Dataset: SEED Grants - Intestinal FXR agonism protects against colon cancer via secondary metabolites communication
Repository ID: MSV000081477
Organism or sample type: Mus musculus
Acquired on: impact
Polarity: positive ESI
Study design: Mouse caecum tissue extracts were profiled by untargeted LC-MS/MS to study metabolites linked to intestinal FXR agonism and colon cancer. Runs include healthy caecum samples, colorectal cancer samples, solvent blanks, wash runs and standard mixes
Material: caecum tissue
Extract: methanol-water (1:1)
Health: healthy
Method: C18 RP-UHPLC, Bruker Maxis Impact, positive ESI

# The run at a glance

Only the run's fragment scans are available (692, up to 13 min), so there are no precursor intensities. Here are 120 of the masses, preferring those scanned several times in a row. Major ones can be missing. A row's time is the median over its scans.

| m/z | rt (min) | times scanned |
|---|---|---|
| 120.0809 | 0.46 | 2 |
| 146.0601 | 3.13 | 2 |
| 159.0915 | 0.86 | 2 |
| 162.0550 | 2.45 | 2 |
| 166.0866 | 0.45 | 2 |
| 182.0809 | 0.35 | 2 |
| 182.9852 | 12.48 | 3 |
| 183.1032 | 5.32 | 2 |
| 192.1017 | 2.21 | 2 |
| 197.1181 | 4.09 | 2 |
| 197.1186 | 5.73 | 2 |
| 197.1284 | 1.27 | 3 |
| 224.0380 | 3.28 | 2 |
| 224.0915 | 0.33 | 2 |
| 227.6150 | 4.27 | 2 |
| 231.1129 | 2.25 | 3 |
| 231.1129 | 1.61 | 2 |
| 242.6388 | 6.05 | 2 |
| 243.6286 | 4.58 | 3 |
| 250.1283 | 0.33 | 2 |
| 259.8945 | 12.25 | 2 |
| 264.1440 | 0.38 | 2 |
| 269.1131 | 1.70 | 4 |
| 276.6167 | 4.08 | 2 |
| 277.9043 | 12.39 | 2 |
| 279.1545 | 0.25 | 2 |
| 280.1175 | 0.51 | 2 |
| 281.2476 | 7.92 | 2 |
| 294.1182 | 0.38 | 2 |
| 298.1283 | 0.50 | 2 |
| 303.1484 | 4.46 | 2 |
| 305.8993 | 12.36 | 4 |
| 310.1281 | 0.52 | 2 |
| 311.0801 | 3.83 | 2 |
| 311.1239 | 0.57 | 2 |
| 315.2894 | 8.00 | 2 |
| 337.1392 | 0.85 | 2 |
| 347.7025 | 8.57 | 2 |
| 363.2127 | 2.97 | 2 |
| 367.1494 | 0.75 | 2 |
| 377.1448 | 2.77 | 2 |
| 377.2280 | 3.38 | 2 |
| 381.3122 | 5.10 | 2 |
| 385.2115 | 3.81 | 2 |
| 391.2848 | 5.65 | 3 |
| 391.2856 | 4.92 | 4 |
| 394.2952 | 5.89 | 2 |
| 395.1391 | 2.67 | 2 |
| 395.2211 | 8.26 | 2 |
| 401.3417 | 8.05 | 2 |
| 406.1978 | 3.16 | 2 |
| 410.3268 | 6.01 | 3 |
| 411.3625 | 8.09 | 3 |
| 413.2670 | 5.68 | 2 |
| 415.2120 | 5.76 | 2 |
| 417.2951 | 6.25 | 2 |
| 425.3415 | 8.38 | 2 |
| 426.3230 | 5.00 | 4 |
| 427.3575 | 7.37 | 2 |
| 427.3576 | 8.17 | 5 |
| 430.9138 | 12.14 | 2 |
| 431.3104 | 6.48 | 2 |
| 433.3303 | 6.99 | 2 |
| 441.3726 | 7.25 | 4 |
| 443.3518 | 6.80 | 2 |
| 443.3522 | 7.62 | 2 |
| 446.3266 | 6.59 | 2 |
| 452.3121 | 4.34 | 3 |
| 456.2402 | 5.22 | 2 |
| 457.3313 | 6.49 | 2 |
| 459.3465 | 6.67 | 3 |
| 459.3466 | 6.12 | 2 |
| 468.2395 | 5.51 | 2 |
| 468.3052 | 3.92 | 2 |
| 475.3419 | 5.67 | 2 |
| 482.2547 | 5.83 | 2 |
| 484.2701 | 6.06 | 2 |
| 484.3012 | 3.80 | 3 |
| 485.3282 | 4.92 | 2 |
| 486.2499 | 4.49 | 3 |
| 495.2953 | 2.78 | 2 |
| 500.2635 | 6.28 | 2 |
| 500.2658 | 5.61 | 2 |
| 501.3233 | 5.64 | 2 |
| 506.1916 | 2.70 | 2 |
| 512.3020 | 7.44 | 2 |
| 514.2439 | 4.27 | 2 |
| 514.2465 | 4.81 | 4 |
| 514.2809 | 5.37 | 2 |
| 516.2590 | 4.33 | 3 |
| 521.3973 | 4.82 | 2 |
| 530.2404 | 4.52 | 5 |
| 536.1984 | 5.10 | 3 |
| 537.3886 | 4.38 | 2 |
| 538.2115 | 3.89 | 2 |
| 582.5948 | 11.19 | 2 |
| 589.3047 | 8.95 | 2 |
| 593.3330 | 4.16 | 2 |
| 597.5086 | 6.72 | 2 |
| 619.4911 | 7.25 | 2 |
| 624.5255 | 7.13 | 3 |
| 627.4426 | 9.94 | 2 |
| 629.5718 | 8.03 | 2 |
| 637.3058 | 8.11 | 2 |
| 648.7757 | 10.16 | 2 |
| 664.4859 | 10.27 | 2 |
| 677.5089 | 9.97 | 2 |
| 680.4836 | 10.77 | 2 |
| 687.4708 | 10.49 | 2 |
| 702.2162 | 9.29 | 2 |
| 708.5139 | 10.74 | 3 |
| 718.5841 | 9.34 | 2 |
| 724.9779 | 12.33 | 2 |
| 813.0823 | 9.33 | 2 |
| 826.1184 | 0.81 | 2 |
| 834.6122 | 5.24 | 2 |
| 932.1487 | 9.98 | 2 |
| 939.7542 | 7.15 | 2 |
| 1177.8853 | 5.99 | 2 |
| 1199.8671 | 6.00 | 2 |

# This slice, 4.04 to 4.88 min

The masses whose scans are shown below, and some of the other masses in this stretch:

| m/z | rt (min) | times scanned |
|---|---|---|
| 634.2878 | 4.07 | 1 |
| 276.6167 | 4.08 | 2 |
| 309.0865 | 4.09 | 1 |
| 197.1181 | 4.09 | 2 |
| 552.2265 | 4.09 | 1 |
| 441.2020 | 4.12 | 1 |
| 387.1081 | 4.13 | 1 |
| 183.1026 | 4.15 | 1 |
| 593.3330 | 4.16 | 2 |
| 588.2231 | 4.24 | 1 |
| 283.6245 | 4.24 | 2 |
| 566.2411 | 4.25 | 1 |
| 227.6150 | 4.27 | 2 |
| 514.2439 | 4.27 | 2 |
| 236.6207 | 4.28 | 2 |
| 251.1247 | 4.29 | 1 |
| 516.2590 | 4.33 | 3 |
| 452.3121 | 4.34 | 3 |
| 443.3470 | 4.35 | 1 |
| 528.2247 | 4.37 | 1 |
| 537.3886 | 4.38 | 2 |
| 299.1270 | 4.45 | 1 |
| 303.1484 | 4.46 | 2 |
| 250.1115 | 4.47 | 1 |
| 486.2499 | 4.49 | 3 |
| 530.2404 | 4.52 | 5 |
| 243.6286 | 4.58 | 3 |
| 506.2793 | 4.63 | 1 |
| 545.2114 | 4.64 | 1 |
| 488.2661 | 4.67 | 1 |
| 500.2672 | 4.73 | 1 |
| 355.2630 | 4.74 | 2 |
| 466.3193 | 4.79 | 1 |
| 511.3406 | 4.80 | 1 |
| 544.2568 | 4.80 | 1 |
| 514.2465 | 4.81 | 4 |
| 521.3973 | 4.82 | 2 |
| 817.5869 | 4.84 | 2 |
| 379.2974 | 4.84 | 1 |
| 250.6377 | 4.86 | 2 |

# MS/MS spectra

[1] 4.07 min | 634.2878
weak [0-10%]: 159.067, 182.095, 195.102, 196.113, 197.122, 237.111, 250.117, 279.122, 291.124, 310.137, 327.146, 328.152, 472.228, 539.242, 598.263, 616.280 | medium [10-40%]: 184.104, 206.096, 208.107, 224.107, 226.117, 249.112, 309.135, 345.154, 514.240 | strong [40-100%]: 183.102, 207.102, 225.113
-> Unknown.

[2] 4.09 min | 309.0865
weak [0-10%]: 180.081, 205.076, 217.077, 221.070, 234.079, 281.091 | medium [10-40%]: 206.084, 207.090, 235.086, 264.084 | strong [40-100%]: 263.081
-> Likely Flazin, O=C(O)c1cc2c([nH]c3ccccc32)c(-c2ccc(CO)o2)n1 (C17H12N2O4, [M+H]+). Confidence 0.81.
Annotated peaks:
- 281.091 C16H13N2O3+ (loss of CO)
- 263.081 C16H11N2O2+ (loss of CH2O2)
- 235.086 C15H11N2O+ (loss of C2H2O3)
- 217.077 C15H9N2+ (loss of C2H4O4)
- 206.084 C14H10N2+•
- 205.076 C14H9N2+
- 180.081 C13H10N+
Structure candidates for C17H12N2O4 [M+H]+, most likely first:
- Flazin, O=C(O)c1cc2c([nH]c3ccccc32)c(-c2ccc(CO)o2)n1 (0.81)
- other (0.19)

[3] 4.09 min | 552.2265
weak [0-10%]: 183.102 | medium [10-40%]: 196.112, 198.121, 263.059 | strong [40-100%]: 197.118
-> Best ion formula, uncertain: C23H38NO14+. A better scan would help confirm this. Confidence 0.76.
Annotated peaks:
- 263.059 C16H9NO3+•
- 197.118 C11H17O3+
- 196.112 C14H14N+
- 183.102 C10H15O3+

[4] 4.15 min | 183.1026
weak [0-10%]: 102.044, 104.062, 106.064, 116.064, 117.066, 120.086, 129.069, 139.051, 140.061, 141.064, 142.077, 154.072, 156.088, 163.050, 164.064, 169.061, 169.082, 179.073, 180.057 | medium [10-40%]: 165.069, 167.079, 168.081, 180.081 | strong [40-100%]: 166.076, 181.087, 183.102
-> Precursor loses NH3 to 166.076. By mass alone: 129.069 C10H9+.

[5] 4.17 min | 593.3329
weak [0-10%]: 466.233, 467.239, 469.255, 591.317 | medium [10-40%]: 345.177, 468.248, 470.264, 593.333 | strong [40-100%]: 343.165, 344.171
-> C33H45N4O6+; most likely C33H44N4O6 as [M+H]+. No structure assigned. Confidence 0.88. Class: Tetrapyrroles and derivatives.
Annotated peaks:
- 593.333 precursor
- 470.264 C26H36N3O5+
- 468.248 C26H34N3O5+
- 466.233 C26H32N3O5+
- 344.171 C14H24N4O6+•
- 343.165 C19H23N2O4+
Structure candidates for C33H44N4O6 [M+H]+, most likely first:
- CCC1=C(C)C(=O)NC1CC1=NC(=Cc2[nH]c(CC3NC(=O)C(CC)C3C)c(C)c2CCC(=O)O)C(CCC(=O)O)=C1C (in silico) (0.12)
- CCC=C(C)C(Cc1[nH]c(C=C2N=C(CC3NC(=O)C(C)=C3CC)C(C)=C2CCC(=O)O)c(CCC(=O)O)c1C)NC=O (0.04)
- other (0.84)

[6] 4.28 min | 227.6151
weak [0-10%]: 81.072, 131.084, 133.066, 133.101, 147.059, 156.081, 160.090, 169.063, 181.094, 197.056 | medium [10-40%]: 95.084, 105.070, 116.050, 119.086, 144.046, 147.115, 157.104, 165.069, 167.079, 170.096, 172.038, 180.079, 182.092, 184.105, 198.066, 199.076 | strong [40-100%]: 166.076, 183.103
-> No confident match or formula.

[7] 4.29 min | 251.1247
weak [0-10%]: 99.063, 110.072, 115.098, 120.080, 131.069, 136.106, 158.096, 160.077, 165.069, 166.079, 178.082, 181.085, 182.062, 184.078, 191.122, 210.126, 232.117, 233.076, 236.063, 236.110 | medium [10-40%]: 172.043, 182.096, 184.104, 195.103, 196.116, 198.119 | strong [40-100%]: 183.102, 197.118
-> By mass alone: 120.080 C8H10N+.

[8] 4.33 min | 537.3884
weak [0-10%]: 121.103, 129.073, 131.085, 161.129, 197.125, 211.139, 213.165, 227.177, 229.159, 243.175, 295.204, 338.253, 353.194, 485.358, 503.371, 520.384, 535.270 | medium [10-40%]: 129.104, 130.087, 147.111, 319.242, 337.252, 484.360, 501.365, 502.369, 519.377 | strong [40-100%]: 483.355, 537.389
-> Composition C30H53N2O6+; not identified further. A better scan would help confirm this.

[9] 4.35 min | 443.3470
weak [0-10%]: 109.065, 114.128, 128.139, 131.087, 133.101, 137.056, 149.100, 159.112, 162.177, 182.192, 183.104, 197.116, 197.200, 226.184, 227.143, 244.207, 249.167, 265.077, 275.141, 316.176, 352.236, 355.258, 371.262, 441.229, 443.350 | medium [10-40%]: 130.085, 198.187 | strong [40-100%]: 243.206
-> Candidate ion formulas, none certain: C24H47N2O5+, score 0.27.

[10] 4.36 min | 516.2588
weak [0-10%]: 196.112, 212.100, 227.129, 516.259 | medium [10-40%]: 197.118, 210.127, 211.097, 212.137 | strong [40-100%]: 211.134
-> Best ion formula, uncertain: C28H38NO8+. A better scan would help confirm this. Confidence 0.66.
Annotated peaks:
- 516.259 precursor
- 227.129 C12H19O4+
- 211.134 C12H19O3+
- 211.097 C11H15O4+
- 210.127 C15H16N+
- 197.118 C11H17O3+

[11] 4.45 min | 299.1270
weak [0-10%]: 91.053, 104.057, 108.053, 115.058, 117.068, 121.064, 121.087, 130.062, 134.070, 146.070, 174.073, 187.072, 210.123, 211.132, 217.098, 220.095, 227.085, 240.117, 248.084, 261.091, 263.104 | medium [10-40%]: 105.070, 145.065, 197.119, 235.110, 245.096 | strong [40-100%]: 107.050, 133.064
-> Composition C18H19O4+; not identified further. A better scan would help confirm this. Confidence 0.98.
Annotated peaks:
- 245.096 C18H13O+ (loss of 3 H2O)
- 227.085 C18H11+
- 145.065 C10H9O+
- 107.050 C7H7O+
- 105.070 C8H9+
- 91.053 C7H7+
Structure candidates for C18H18O4 [M+H]+, most likely first:
- Enterolactone, O=C1OCC(Cc2cccc(O)c2)C1Cc1cccc(O)c1 (0.25)
- 3,4-bis[(4-hydroxyphenyl)methyl]oxolan-2-one, O=C1OCC(Cc2ccc(O)cc2)C1Cc1ccc(O)cc1 (0.06)
- other (0.69)

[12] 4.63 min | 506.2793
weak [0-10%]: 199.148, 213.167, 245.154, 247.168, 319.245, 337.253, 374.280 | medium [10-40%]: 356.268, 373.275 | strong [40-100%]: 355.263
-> Composition C24H44NO8S+; not identified further. A better scan would help confirm this.

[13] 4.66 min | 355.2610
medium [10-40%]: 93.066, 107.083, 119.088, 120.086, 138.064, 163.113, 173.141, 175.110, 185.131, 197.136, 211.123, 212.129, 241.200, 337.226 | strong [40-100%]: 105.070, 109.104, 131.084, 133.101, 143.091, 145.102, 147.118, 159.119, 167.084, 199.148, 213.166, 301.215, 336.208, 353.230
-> Composition C24H35O2+; not identified further. A better scan would help confirm this.

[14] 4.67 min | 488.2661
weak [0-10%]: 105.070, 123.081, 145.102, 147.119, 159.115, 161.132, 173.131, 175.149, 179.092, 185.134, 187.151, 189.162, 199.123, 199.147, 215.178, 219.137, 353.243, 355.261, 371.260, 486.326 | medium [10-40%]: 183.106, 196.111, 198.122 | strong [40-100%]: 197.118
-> Best ion formula, uncertain: C27H38NO7+. A better scan would help confirm this.

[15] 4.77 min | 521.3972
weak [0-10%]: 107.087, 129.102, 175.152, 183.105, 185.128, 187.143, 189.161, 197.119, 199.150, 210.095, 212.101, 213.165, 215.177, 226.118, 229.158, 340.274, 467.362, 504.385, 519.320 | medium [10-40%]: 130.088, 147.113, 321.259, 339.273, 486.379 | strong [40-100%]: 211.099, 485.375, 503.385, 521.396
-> C30H53N2O5+; most likely C30H52N2O5 as [M+H]+. No structure assigned. Confidence 0.93.
Annotated peaks:
- 521.396 precursor
- 503.385 C30H51N2O4+ (loss of H2O)
- 485.375 C30H49N2O3+ (loss of 2 H2O)
- 467.362 C30H47N2O2+ (loss of 3 H2O)
- 229.158 C16H21O+
- 213.165 C16H21+
- 211.099 C14H13NO+•
- 185.128 C9H17N2O2+
- 147.113 C6H15N2O2+
- 129.102 C6H13N2O+
- 107.087 C8H11+
Structure candidates for C30H52N2O5 [M+H]+, most likely first:
- CC(CCC(=O)NC(CCCCN)C(=O)O)C1CCC2C3C(O)CC4CCCCC4(C)C3CC(O)C12C (in silico) (0.14)
- Lys-DCA, CC(CCC(=O)NC(CCCCN)C(=O)O)C1CCC2C3CCC4CC(O)CCC4(C)C3CC(O)C12C (0.07)
- CC(CCC(=O)NCCCCC(N)C(=O)O)C1CCC2C3C(O)CC4CC(O)CCC4(C)C3CCC12C (in silico) (0.05)
- other (0.74)

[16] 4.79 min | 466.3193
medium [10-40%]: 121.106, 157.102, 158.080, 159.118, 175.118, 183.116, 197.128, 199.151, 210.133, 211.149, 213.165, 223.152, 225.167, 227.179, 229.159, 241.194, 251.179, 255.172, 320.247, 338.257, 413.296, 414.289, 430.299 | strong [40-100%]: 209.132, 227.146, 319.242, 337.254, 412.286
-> Tentative: glycocholic acid (C26H43NO6, [M+H]+), CC(CCC(=O)NCC(=O)O)C1CCC2C3C(O)CC4CC(O)CCC4(C)C3CC(O)C12C, or a close isomer.
Annotated peaks:
- 412.286 C26H38NO3+ (loss of 3 H2O)
- 337.254 C24H33O+
- 319.242 C24H31+
- 241.194 C18H25+
- 229.159 C16H21O+
- 213.165 C16H21+
- 211.149 C16H19+
- 209.132 C16H17+
- 183.116 C14H15+
- 159.118 C12H15+
- 157.102 C12H13+

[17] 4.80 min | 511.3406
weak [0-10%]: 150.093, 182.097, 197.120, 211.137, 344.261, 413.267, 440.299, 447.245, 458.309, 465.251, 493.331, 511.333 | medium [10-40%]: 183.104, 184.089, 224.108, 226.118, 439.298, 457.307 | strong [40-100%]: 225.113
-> Best ion formula, uncertain: C27H47N2O7+. A better scan would help confirm this. Confidence 0.50.
Annotated peaks:
- 511.333 precursor
- 457.307 C27H41N2O4+ (loss of 3 H2O)
- 439.298 C27H39N2O3+
- 225.113 C12H17O4+
- 224.108 C15H14NO+
- 184.089 C13H12O+•
- 183.104 C13H13N+•

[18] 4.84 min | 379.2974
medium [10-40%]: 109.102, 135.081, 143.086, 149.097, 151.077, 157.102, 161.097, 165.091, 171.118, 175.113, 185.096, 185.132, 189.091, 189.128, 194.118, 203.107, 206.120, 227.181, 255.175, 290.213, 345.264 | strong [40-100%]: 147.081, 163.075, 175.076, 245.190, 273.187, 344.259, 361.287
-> Best ion formula, uncertain: C22H39N2O3+. A better scan would help confirm this. Confidence 0.75.
Annotated peaks:
- 361.287 C22H37N2O2+ (loss of H2O)
- 344.259 C22H34NO2+ (loss of H2O + NH3)
- 290.213 C18H28NO2+ (loss of C4H11NO)
- 245.190 C17H25O+
- 203.107 C13H15O2+
- 194.118 C11H16NO2+
- 189.128 C13H17O+
- 189.091 C12H13O2+
- 185.132 C14H17+
- 185.096 C13H13O+
- 175.113 C12H15O+
- 175.076 C11H11O2+
- 165.091 C10H13O2+
- 163.075 C10H11O2+
- 161.097 C11H13O+
- 157.102 C12H13+
- 147.081 C10H11O+
- 143.086 C11H11+
- 135.081 C9H11O+
- 109.102 C8H13+

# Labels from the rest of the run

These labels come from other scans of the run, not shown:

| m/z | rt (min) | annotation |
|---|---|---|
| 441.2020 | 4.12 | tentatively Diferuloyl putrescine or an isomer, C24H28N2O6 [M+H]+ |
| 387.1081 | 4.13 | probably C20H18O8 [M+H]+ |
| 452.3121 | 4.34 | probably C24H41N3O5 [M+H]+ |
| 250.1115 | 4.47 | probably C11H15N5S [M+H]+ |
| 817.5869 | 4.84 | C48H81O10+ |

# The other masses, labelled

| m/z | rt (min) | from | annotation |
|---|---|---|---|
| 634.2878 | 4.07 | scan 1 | unknown |
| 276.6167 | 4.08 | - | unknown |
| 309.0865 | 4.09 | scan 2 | likely Flazin, C17H12N2O4 [M+H]+ |
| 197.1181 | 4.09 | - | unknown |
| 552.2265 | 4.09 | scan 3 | tentatively C23H38NO14+ |
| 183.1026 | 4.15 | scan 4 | unknown |
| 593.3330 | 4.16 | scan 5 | probably C33H44N4O6 [M+H]+ |
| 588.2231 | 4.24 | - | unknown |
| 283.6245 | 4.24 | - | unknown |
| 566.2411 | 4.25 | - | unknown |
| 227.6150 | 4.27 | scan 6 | unknown |
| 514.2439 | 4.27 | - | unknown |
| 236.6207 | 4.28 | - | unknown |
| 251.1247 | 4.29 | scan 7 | unknown |
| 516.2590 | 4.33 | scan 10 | tentatively C28H38NO8+ |
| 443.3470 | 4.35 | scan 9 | unknown |
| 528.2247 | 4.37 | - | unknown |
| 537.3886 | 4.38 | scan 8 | probably C30H53N2O6+ |
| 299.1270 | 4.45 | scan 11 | probably C18H19O4+ |
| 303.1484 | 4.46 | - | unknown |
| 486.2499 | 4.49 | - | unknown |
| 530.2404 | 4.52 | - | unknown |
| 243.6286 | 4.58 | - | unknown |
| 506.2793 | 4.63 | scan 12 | probably C24H44NO8S+ |
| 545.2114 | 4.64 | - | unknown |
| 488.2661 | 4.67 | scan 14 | tentatively C27H38NO7+ |
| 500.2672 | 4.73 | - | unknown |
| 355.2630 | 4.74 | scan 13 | probably C24H35O2+ |
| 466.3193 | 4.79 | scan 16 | tentatively glycocholic acid or an isomer, C26H43NO6 [M+H]+ |
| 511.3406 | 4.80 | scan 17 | tentatively C27H47N2O7+ |
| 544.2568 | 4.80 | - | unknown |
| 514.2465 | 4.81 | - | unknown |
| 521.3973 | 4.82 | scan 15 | probably C30H52N2O5 [M+H]+ |
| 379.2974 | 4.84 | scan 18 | tentatively C22H39N2O3+ |
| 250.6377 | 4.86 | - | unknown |